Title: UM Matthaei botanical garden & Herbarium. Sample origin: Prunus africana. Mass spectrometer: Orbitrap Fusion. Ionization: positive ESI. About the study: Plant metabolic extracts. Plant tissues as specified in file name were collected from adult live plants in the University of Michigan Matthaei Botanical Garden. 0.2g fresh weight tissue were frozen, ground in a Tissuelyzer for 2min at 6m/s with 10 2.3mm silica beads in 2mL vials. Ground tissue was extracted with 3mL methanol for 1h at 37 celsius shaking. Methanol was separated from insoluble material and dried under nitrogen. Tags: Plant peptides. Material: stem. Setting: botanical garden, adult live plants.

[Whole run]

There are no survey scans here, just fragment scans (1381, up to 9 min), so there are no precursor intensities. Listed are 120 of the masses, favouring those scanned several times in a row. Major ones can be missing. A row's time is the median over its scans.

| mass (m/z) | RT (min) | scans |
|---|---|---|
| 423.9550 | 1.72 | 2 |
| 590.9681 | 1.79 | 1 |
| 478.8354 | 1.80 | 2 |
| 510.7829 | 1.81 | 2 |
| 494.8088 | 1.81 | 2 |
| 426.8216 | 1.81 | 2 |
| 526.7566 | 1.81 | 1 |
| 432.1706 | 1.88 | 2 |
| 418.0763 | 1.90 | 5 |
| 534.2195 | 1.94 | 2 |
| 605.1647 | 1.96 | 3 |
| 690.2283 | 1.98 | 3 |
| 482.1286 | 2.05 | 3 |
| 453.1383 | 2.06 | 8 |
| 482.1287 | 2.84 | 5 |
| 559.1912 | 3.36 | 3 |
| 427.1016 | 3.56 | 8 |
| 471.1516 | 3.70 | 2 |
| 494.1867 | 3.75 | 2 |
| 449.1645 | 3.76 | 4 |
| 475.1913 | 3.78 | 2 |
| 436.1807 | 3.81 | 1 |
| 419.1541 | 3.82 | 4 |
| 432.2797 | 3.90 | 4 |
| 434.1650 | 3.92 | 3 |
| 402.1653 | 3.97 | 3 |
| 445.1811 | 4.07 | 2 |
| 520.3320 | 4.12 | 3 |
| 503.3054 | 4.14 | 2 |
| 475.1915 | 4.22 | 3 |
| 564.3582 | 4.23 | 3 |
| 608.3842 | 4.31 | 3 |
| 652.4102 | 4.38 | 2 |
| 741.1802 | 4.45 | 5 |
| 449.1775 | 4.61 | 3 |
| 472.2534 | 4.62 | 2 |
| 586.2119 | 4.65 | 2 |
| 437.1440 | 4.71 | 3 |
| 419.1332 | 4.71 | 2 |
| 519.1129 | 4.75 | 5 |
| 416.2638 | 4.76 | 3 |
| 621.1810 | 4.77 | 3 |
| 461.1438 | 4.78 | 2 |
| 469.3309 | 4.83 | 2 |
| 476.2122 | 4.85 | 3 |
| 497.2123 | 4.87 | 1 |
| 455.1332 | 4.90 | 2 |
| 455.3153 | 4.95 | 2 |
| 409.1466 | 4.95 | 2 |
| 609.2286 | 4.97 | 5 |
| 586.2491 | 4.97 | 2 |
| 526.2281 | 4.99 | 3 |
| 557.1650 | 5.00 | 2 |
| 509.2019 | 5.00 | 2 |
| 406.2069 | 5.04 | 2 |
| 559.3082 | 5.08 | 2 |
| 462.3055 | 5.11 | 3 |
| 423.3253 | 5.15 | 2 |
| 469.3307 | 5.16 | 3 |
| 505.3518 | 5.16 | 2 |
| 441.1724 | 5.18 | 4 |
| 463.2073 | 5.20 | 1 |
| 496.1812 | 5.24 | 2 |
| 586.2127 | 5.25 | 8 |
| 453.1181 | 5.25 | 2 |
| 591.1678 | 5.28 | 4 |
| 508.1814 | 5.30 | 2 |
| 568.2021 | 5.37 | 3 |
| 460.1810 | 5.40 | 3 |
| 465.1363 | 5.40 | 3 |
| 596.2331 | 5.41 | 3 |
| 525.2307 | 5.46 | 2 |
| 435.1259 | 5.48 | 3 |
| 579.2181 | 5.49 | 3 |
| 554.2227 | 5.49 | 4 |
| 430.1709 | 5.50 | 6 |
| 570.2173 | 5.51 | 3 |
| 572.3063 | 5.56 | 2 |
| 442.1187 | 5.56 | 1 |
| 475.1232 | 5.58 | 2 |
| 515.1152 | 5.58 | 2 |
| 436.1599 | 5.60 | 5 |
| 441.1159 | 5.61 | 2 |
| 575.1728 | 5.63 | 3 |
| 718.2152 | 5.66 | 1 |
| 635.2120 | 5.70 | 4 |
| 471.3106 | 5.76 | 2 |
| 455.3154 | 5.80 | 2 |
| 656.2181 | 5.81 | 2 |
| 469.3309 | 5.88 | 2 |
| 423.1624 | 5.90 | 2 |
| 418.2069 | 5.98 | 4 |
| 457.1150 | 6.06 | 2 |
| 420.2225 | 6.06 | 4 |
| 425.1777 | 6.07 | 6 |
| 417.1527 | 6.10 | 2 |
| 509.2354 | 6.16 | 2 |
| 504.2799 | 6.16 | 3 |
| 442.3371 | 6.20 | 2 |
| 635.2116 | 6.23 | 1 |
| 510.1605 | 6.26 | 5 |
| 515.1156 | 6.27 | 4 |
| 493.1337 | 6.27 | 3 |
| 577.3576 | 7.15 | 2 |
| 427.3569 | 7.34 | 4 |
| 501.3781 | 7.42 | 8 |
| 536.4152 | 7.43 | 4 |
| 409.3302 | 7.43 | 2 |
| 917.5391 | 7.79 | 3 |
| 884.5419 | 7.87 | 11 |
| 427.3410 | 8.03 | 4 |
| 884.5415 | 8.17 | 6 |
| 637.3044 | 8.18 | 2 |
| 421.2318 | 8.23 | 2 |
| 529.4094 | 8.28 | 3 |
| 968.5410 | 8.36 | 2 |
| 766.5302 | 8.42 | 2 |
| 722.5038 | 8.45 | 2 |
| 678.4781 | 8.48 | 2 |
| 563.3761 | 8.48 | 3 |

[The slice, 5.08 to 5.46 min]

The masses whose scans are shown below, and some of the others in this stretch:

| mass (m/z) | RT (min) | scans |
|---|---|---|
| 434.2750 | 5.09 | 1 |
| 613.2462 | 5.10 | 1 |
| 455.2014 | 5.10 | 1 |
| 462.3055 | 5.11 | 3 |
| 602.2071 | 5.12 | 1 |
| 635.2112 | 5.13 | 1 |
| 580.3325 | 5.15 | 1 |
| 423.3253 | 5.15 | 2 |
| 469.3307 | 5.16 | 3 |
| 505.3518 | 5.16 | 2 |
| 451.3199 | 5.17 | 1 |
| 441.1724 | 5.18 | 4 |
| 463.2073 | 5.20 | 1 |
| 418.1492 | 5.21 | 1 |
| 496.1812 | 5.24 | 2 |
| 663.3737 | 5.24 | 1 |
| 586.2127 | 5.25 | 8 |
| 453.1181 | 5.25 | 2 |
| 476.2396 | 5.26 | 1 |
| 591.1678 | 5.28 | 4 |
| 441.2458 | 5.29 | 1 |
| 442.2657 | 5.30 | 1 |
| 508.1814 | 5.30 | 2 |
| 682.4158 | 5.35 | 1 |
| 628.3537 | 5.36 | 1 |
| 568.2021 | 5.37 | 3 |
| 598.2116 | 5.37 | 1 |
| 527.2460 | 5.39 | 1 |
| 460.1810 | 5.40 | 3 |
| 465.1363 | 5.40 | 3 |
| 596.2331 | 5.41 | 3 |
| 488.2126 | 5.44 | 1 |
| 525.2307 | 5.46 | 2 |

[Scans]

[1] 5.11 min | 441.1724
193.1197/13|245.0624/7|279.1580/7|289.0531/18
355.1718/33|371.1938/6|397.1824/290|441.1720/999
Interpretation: C19H30NaO10+; most likely C19H30O10 as [M+Na]+. No structure assigned.
Peaks: m/z 193.1197 C10H18NaO2+; m/z 289.0531 C9H14NaO9+; m/z 355.1718 C16H28NaO7+ loss of C3H2O3; m/z 397.1824 C18H30NaO8+ loss of CO2; m/z 441.1720 precursor

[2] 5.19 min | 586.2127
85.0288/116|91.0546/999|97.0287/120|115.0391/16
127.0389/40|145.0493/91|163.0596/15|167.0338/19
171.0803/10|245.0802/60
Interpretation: C26H36NO14+; most likely C26H32O14 as [M+NH4]+. No structure assigned.
Peaks: m/z 85.0288 C4H5O2+; m/z 91.0546 C7H7+; m/z 97.0287 C5H5O2+; m/z 127.0389 C6H7O3+; m/z 145.0493 C6H9O4+; m/z 245.0802 C14H13O4+

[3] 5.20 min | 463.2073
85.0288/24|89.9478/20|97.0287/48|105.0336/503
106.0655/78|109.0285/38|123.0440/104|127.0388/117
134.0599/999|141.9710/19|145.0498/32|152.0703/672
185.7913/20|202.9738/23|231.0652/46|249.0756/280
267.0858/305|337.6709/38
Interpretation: Ion formula probably C23H31N2O8+.
Peaks: m/z 97.0287 C5H5O2+; m/z 105.0336 C7H5O+; m/z 106.0655 C7H8N+; m/z 123.0440 C7H7O2+; m/z 127.0388 C6H7O3+; m/z 134.0599 C8H8NO+; m/z 152.0703 C8H10NO2+; m/z 231.0652 C13H11O4+; m/z 249.0756 C13H13O5+; m/z 267.0858 C13H15O6+

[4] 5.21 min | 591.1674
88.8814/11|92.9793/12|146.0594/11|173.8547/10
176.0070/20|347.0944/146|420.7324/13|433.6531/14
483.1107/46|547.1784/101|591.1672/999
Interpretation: Elutes with scan 2, and together they fit one molecule, C26H32O14, as [M+NH4]+ there and [M+Na]+ here. The ion is then C26H32NaO14+.
Peaks: m/z 347.0944 C12H20NaO10+; m/z 483.1107 C19H24NaO13+; m/z 547.1784 C25H32NaO12+ loss of CO2; m/z 591.1672 precursor

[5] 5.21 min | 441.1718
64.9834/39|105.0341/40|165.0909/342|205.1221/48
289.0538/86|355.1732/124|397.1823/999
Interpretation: C19H30NaO10+; most likely C19H30O10 as [M+Na]+. No structure assigned.
Peaks: m/z 165.0909 C10H13O2+; m/z 205.1221 C13H17O2+; m/z 289.0538 C9H14NaO9+; m/z 355.1732 C16H28NaO7+ loss of C3H2O3; m/z 397.1823 C18H30NaO8+ loss of CO2

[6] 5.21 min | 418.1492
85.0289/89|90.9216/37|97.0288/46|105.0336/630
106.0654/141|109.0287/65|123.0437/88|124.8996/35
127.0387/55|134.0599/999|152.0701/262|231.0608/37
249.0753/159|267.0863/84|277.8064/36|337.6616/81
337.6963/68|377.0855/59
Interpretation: C21H24NO8+; most likely C21H23NO8 as [M+H]+. No structure assigned. Class: Fatty Acyls.
Peaks: m/z 85.0289 C4H5O2+; m/z 97.0288 C5H5O2+; m/z 105.0336 C7H5O+; m/z 106.0654 C7H8N+; m/z 109.0287 C6H5O2+; m/z 123.0437 C7H7O2+; m/z 127.0387 C6H7O3+; m/z 134.0599 C8H8NO+; m/z 152.0701 C8H10NO2+; m/z 249.0753 C13H13O5+; m/z 267.0863 C13H15O6+
Candidates for C21H23NO8 [M+H]+, with the chance of each: 49% NC(=O)C(OC1OC(COC(=O)c2ccccc2)C(O)C(O)C1O)c1ccccc1; 51% something else

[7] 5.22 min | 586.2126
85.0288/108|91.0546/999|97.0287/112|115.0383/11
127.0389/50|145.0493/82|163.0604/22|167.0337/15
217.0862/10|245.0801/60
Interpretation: C26H36NO14+; most likely C26H32O14 as [M+NH4]+. No structure assigned.
Peaks: m/z 85.0288 C4H5O2+; m/z 91.0546 C7H7+; m/z 97.0287 C5H5O2+; m/z 127.0389 C6H7O3+; m/z 145.0493 C6H9O4+; m/z 245.0801 C14H13O4+

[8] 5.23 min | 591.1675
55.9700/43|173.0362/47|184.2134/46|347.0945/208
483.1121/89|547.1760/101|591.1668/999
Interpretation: Comes out with scan 2, and the two masses fit one molecule, C26H32O14, as [M+NH4]+ there and [M+Na]+ here. So this ion is probably C26H32NaO14+.
Peaks: m/z 347.0945 C12H20NaO10+; m/z 591.1668 precursor

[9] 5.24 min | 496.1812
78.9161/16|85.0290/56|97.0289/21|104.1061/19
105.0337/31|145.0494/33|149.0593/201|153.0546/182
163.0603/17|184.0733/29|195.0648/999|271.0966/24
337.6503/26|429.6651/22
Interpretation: C23H30NO11+; most likely C23H26O11 as [M+NH4]+. No structure assigned. A better scan would help confirm this.
Peaks: m/z 85.0290 C4H5O2+; m/z 149.0593 C9H9O2+; m/z 153.0546 C8H9O3+; m/z 195.0648 C10H11O4+

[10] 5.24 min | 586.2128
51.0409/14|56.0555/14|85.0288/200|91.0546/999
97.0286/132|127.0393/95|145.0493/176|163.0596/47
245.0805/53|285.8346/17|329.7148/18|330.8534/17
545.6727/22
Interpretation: C26H36NO14+; most likely C26H32O14 as [M+NH4]+. No structure assigned.
Peaks: m/z 85.0288 C4H5O2+; m/z 91.0546 C7H7+; m/z 97.0286 C5H5O2+; m/z 127.0393 C6H7O3+; m/z 145.0493 C6H9O4+; m/z 163.0596 C6H11O5+; m/z 245.0805 C14H13O4+

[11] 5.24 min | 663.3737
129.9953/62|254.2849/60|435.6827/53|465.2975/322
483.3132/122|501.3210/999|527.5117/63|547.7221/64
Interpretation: C36H55O11+; most likely C36H54O11 as [M+H]+. No structure assigned.
Peaks: m/z 501.3210 C30H45O6+
Candidates for C36H54O11 [M+H]+, with the chance of each: 42% PicfeltarraeninX, CC(C)C1=CC(=O)C(C)(C2C(O)CC3(C)C4CC=C5C(CC(OC6OC(CO)C(O)C(O)C6O)C(O)C5(C)C)C4(C)C(=O)CC23C)O1; 58% something else

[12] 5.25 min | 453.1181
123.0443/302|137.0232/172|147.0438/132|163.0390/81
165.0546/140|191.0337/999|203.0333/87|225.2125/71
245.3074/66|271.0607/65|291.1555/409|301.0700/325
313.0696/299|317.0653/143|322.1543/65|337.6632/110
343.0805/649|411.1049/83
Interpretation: Tentatively Cinchonain-Ib, O=C1CC(c2ccc(O)c(O)c2)c2c(cc(O)c3c2OC(c2ccc(O)c(O)c2)C(O)C3)O1 or a related isomer (C24H20O9, [M+H]+). Class: Flavonoids.
Peaks: m/z 123.0443 C7H7O2+; m/z 137.0232 C7H5O3+; m/z 147.0438 C9H7O2+; m/z 163.0390 C9H7O3+; m/z 165.0546 C9H9O3+; m/z 191.0337 C10H7O4+; m/z 203.0333 C11H7O4+; m/z 271.0607 C15H11O5+; m/z 301.0700 C16H13O6+; m/z 317.0653 C16H13O7+; m/z 343.0805 C18H15O7+
Candidates for C24H20O9 [M+H]+, with the chance of each: 38% Cinchonain-Ib, O=C1CC(c2ccc(O)c(O)c2)c2c(cc(O)c3c2OC(c2ccc(O)c(O)c2)C(O)C3)O1; 5% cinchonain Id, O=C1CC(c2ccc(O)c(O)c2)c2c(O)cc3c(c2O1)CC(O)C(c1ccc(O)c(O)c1)O3; 4% O=C1CC(c2ccc(O)c(O)c2)c2c(cc3c(c2O)CC(O)C(c2ccc(O)c(O)c2)O3)O1; 53% something else

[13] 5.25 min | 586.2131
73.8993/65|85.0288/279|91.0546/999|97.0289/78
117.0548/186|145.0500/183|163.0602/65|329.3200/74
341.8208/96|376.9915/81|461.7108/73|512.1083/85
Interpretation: C26H36NO14+; most likely C26H32O14 as [M+NH4]+. No structure assigned.
Peaks: m/z 85.0288 C4H5O2+; m/z 91.0546 C7H7+; m/z 97.0289 C5H5O2+; m/z 117.0548 C5H9O3+; m/z 145.0500 C6H9O4+; m/z 163.0602 C6H11O5+

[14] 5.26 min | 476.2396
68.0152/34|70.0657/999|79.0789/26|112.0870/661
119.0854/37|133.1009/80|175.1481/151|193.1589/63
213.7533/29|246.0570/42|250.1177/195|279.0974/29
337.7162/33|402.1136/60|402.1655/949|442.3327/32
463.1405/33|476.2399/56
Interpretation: By mass alone: 133.1009 C10H13+, 112.0870 C5H10N3+, 70.0657 C4H8N+. Commonly read as 70.0657 (proline immonium), though other structures fit.

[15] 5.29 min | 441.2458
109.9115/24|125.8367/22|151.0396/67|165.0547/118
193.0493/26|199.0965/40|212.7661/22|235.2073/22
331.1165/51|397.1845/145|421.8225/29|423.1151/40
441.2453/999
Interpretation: C21H38NaO8+; most likely C21H38O8 as [M+Na]+. No structure assigned. A better scan would help confirm this.
Peaks: m/z 151.0396 C8H7O3+; m/z 165.0547 C9H9O3+; m/z 193.0493 C10H9O4+; m/z 199.0965 C10H15O4+; m/z 397.1845 C18H30NaO8+ loss of C3H8; m/z 441.2453 precursor

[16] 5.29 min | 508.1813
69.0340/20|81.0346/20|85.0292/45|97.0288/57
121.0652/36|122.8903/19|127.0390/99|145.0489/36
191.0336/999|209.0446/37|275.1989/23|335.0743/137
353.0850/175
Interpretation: C24H30NO11+; most likely C24H26O11 as [M+NH4]+. No structure assigned.
Peaks: m/z 85.0292 C4H5O2+; m/z 97.0288 C5H5O2+; m/z 127.0390 C6H7O3+; m/z 191.0336 C10H7O4+

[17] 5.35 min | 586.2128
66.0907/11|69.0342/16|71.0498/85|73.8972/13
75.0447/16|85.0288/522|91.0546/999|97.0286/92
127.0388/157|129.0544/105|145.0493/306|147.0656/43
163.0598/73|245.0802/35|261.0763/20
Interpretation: C26H36NO14+; most likely C26H32O14 as [M+NH4]+. No structure assigned.
Peaks: m/z 71.0498 C4H7O+; m/z 85.0288 C4H5O2+; m/z 91.0546 C7H7+; m/z 97.0286 C5H5O2+; m/z 127.0388 C6H7O3+; m/z 129.0544 C6H9O3+; m/z 145.0493 C6H9O4+; m/z 147.0656 C6H11O4+; m/z 163.0598 C6H11O5+

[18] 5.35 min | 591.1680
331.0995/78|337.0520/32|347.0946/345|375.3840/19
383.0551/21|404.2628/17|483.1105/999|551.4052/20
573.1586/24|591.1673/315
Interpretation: Elutes with scan 2, and together they fit one molecule, C26H32O14, as [M+NH4]+ there and [M+Na]+ here. That would make the ion C26H32NaO14+.
Peaks: m/z 331.0995 C12H20NaO9+; m/z 347.0946 C12H20NaO10+; m/z 483.1105 C19H24NaO13+; m/z 591.1673 precursor

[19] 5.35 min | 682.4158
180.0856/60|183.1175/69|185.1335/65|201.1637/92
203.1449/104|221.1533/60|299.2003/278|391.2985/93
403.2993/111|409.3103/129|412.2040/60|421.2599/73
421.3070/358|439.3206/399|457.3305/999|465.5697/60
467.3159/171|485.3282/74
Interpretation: Tentatively Ilexsaponin A1, CC1CCC2(C(=O)OC3OC(CO)C(O)C(O)C3O)CCC3(C)C(=CCC4C5(C)CCC(O)C(C)(C(=O)O)C5CCC43C)C2C1(C)O or a related isomer (C36H56O11, [M+NH4]+).
Peaks: m/z 183.1175 C14H15+; m/z 185.1335 C14H17+; m/z 201.1637 C15H21+; m/z 221.1533 C14H21O2+; m/z 299.2003 C20H27O2+; m/z 409.3103 C28H41O2+; m/z 421.2599 C24H37O6+; m/z 439.3206 C29H43O3+; m/z 457.3305 C29H45O4+; m/z 485.3282 C30H45O5+

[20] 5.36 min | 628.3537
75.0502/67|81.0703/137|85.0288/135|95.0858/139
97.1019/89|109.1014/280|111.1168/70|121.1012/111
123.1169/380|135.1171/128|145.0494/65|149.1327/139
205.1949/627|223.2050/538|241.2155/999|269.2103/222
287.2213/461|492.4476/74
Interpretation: Ion formula probably C28H54NO14+.
Peaks: m/z 81.0703 C6H9+; m/z 85.0288 C4H5O2+; m/z 95.0858 C7H11+; m/z 97.1019 C7H13+; m/z 109.1014 C8H13+; m/z 111.1168 C8H15+; m/z 121.1012 C9H13+; m/z 123.1169 C9H15+; m/z 135.1171 C10H15+; m/z 145.0494 C6H9O4+; m/z 149.1327 C11H17+; m/z 205.1949 C15H25+; m/z 223.2050 C15H27O+; m/z 241.2155 C15H29O2+; m/z 287.2213 C16H31O4+

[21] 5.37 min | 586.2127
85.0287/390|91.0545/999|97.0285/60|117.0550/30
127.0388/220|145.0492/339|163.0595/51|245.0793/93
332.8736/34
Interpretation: C26H36NO14+; most likely C26H32O14 as [M+NH4]+. No structure assigned.
Peaks: m/z 85.0287 C4H5O2+; m/z 91.0545 C7H7+; m/z 97.0285 C5H5O2+; m/z 127.0388 C6H7O3+; m/z 145.0492 C6H9O4+; m/z 163.0595 C6H11O5+

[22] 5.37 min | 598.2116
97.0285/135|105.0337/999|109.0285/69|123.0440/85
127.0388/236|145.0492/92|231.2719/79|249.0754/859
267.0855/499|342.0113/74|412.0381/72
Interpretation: [M+NH4]+ of C27H32O14; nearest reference O=C(OCC1OC(Oc2ccc(O)cc2COC(=O)C2(O)C(O)CCC(O)C2O)C(O)C(O)C1O)c1ccccc1, or a close isomer. (Organooxygen compounds).
Peaks: m/z 97.0285 C5H5O2+; m/z 105.0337 C7H5O+; m/z 109.0285 C6H5O2+; m/z 123.0440 C7H7O2+; m/z 127.0388 C6H7O3+; m/z 145.0492 C6H9O4+; m/z 249.0754 C13H13O5+; m/z 267.0855 C13H15O6+

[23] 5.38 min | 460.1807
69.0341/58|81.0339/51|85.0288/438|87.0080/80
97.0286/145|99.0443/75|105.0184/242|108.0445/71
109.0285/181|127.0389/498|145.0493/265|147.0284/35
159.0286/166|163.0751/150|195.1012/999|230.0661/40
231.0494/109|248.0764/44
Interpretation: C20H30NO11+; most likely C20H26O11 as [M+NH4]+. No structure assigned.
Peaks: m/z 69.0341 C4H5O+; m/z 81.0339 C5H5O+; m/z 85.0288 C4H5O2+; m/z 87.0080 C3H3O3+; m/z 97.0286 C5H5O2+; m/z 99.0443 C5H7O2+; m/z 105.0184 C3H5O4+; m/z 109.0285 C6H5O2+; m/z 127.0389 C6H7O3+; m/z 145.0493 C6H9O4+; m/z 159.0286 C6H7O5+; m/z 163.0751 C10H11O2+; m/z 195.1012 C11H15O3+; m/z 230.0661 C9H12NO6+; m/z 231.0494 C9H11O7+; m/z 248.0764 C9H14NO7+
Candidates for C20H26O11 [M+NH4]+, with the chance of each: 11% C=CCc1cc(OC)c(OC2OC(COC(=O)CC(=O)O)C(O)C(O)C2O)c(OC)c1 (in silico); 89% something else

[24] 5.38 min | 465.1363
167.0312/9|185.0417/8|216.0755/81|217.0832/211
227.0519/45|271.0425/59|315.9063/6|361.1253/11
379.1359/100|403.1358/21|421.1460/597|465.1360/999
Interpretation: Elutes with scan 23, and the two masses fit one molecule, C20H26O11, as [M+NH4]+ there and [M+Na]+ here. So this ion is probably C20H26NaO11+.
Peaks: m/z 216.0755 C11H13NaO3+•; m/z 217.0832 C11H14NaO3+; m/z 227.0519 C8H12NaO6+; m/z 271.0425 C9H12NaO8+; m/z 379.1359 C17H24NaO8+ loss of C3H2O3; m/z 421.1460 C19H26NaO9+ loss of CO2; m/z 465.1360 precursor
Candidates for C20H26O11 [M+Na]+, with the chance of each: 18% CC=Cc1cc(OC)c(OC2OC(COC(=O)CC(=O)O)C(O)C(O)C2O)c(OC)c1 (in silico); 82% something else

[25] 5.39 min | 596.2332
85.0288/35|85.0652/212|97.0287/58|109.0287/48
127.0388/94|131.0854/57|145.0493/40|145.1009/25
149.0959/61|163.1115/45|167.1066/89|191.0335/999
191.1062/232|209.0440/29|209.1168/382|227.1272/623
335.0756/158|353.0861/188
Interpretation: C28H38NO13+; most likely C28H34O13 as [M+NH4]+. No structure assigned. Class: Fatty Acyls.
Peaks: m/z 85.0652 C5H9O+; m/z 97.0287 C5H5O2+; m/z 109.0287 C6H5O2+; m/z 127.0388 C6H7O3+; m/z 131.0854 C10H11+; m/z 145.0493 C6H9O4+; m/z 149.0959 C10H13O+; m/z 163.1115 C11H15O+; m/z 167.1066 C10H15O2+; m/z 191.0335 C10H7O4+; m/z 191.1062 C12H15O2+; m/z 209.1168 C12H17O3+; m/z 227.1272 C12H19O4+; m/z 335.0756 C16H15O8+; m/z 353.0861 C16H17O9+

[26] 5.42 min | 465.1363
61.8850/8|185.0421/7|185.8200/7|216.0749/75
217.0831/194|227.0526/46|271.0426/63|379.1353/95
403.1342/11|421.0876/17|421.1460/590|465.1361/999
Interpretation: Comes out with scan 23, and the two masses fit one molecule, C20H26O11, as [M+NH4]+ there and [M+Na]+ here. That would make the ion C20H26NaO11+.
Peaks: m/z 216.0749 C11H13NaO3+•; m/z 217.0831 C11H14NaO3+; m/z 227.0526 C8H12NaO6+; m/z 271.0426 C9H12NaO8+; m/z 379.1353 C17H24NaO8+ loss of C3H2O3; m/z 421.1460 C19H26NaO9+ loss of CO2; m/z 465.1361 precursor
Candidates for C20H26O11 [M+Na]+, with the chance of each: 18% CC=Cc1cc(OC)c(OC2OC(COC(=O)CC(=O)O)C(O)C(O)C2O)c(OC)c1 (in silico); 82% something else

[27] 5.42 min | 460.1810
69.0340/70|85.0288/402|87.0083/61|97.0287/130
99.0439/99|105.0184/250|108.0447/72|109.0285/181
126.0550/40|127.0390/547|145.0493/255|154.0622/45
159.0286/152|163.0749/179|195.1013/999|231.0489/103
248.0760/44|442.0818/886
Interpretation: C20H30NO11+; most likely C20H26O11 as [M+NH4]+. No structure assigned.
Peaks: m/z 69.0340 C4H5O+; m/z 85.0288 C4H5O2+; m/z 87.0083 C3H3O3+; m/z 97.0287 C5H5O2+; m/z 99.0439 C5H7O2+; m/z 105.0184 C3H5O4+; m/z 109.0285 C6H5O2+; m/z 127.0390 C6H7O3+; m/z 145.0493 C6H9O4+; m/z 159.0286 C6H7O5+; m/z 163.0749 C10H11O2+; m/z 195.1013 C11H15O3+; m/z 248.0760 C9H14NO7+
Candidates for C20H26O11 [M+NH4]+, with the chance of each: 11% C=CCc1cc(OC)c(OC2OC(COC(=O)CC(=O)O)C(O)C(O)C2O)c(OC)c1 (in silico); 89% something else

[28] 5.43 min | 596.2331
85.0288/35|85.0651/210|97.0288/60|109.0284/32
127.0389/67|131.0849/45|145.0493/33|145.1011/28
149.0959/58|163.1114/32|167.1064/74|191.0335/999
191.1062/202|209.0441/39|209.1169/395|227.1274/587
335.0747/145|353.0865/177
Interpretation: C28H38NO13+; most likely C28H34O13 as [M+NH4]+. No structure assigned. Class: Fatty Acyls.
Peaks: m/z 85.0651 C5H9O+; m/z 97.0288 C5H5O2+; m/z 127.0389 C6H7O3+; m/z 131.0849 C10H11+; m/z 149.0959 C10H13O+; m/z 167.1064 C10H15O2+; m/z 191.0335 C10H7O4+; m/z 191.1062 C12H15O2+; m/z 209.1169 C12H17O3+; m/z 227.1274 C12H19O4+; m/z 353.0865 C16H17O9+

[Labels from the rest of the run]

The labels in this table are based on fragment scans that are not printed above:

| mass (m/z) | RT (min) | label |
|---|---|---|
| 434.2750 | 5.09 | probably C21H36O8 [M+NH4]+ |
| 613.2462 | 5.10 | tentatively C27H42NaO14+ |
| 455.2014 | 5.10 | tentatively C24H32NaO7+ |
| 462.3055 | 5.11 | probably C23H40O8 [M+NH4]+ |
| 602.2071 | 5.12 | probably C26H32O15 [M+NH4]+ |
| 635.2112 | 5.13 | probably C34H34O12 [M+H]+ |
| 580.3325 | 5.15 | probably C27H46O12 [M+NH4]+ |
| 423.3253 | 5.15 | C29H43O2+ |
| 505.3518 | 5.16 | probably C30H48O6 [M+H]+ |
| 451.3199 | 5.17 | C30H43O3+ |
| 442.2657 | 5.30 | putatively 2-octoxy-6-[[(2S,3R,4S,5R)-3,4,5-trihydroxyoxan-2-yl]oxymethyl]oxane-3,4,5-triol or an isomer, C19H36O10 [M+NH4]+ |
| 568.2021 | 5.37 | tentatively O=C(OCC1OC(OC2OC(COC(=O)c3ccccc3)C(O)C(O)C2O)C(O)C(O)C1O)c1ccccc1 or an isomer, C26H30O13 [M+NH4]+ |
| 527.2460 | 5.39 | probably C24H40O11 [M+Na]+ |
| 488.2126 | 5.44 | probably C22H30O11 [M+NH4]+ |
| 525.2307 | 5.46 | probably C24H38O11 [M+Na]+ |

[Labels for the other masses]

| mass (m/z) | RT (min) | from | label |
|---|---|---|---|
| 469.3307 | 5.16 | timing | probably [M+H-2H2O]+ of the molecule that gives 505.3518 (C30H48O6) |
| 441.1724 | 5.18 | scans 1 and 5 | probably C19H30O10 [M+Na]+ |
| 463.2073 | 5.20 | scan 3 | tentatively C23H31N2O8+ |
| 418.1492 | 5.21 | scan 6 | probably C21H23NO8 [M+H]+ |
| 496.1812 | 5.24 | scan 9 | probably C23H26O11 [M+NH4]+ |
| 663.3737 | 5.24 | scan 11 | probably C36H54O11 [M+H]+ |
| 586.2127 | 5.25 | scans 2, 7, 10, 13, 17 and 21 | probably C26H32O14 [M+NH4]+ |
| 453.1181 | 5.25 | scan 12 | tentatively Cinchonain-Ib or an isomer, C24H20O9 [M+H]+ |
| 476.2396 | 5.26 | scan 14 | unlabelled |
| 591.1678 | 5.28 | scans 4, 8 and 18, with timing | probably [M+Na]+ of the molecule that gives 586.2127 (C26H32O14) |
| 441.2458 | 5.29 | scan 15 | probably C21H38O8 [M+Na]+ |
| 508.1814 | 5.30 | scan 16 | probably C24H26O11 [M+NH4]+ |
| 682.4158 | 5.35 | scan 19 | tentatively Ilexsaponin A1 or an isomer, C36H56O11 [M+NH4]+ |
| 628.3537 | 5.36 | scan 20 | tentatively C28H54NO14+ |
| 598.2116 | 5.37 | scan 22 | tentatively O=C(OCC1OC(Oc2ccc(O)cc2COC(=O)C2(O)C(O)CCC(O)C2O)C(O)C(O)C1O)c1ccccc1 or an isomer, C27H32O14 [M+NH4]+ |
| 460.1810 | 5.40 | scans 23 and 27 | probably C20H26O11 [M+NH4]+ |
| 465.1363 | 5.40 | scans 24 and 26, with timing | probably [M+Na]+ of the molecule that gives 460.1810 (C20H26O11) |
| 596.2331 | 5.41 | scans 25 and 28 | probably C28H34O13 [M+NH4]+ |

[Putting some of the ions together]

- At 5.16 min, 2 masses probably come from one molecule, C30H48O6: 505.3518 [M+H]+ and 469.3307 [M+H-2H2O]+.
- At 5.25 min, 2 masses probably come from one molecule, C26H32O14: 586.2127 [M+NH4]+ and 591.1678 [M+Na]+.
- At 5.40 min, 2 masses probably come from one molecule, C20H26O11: 460.1810 [M+NH4]+ and 465.1363 [M+Na]+.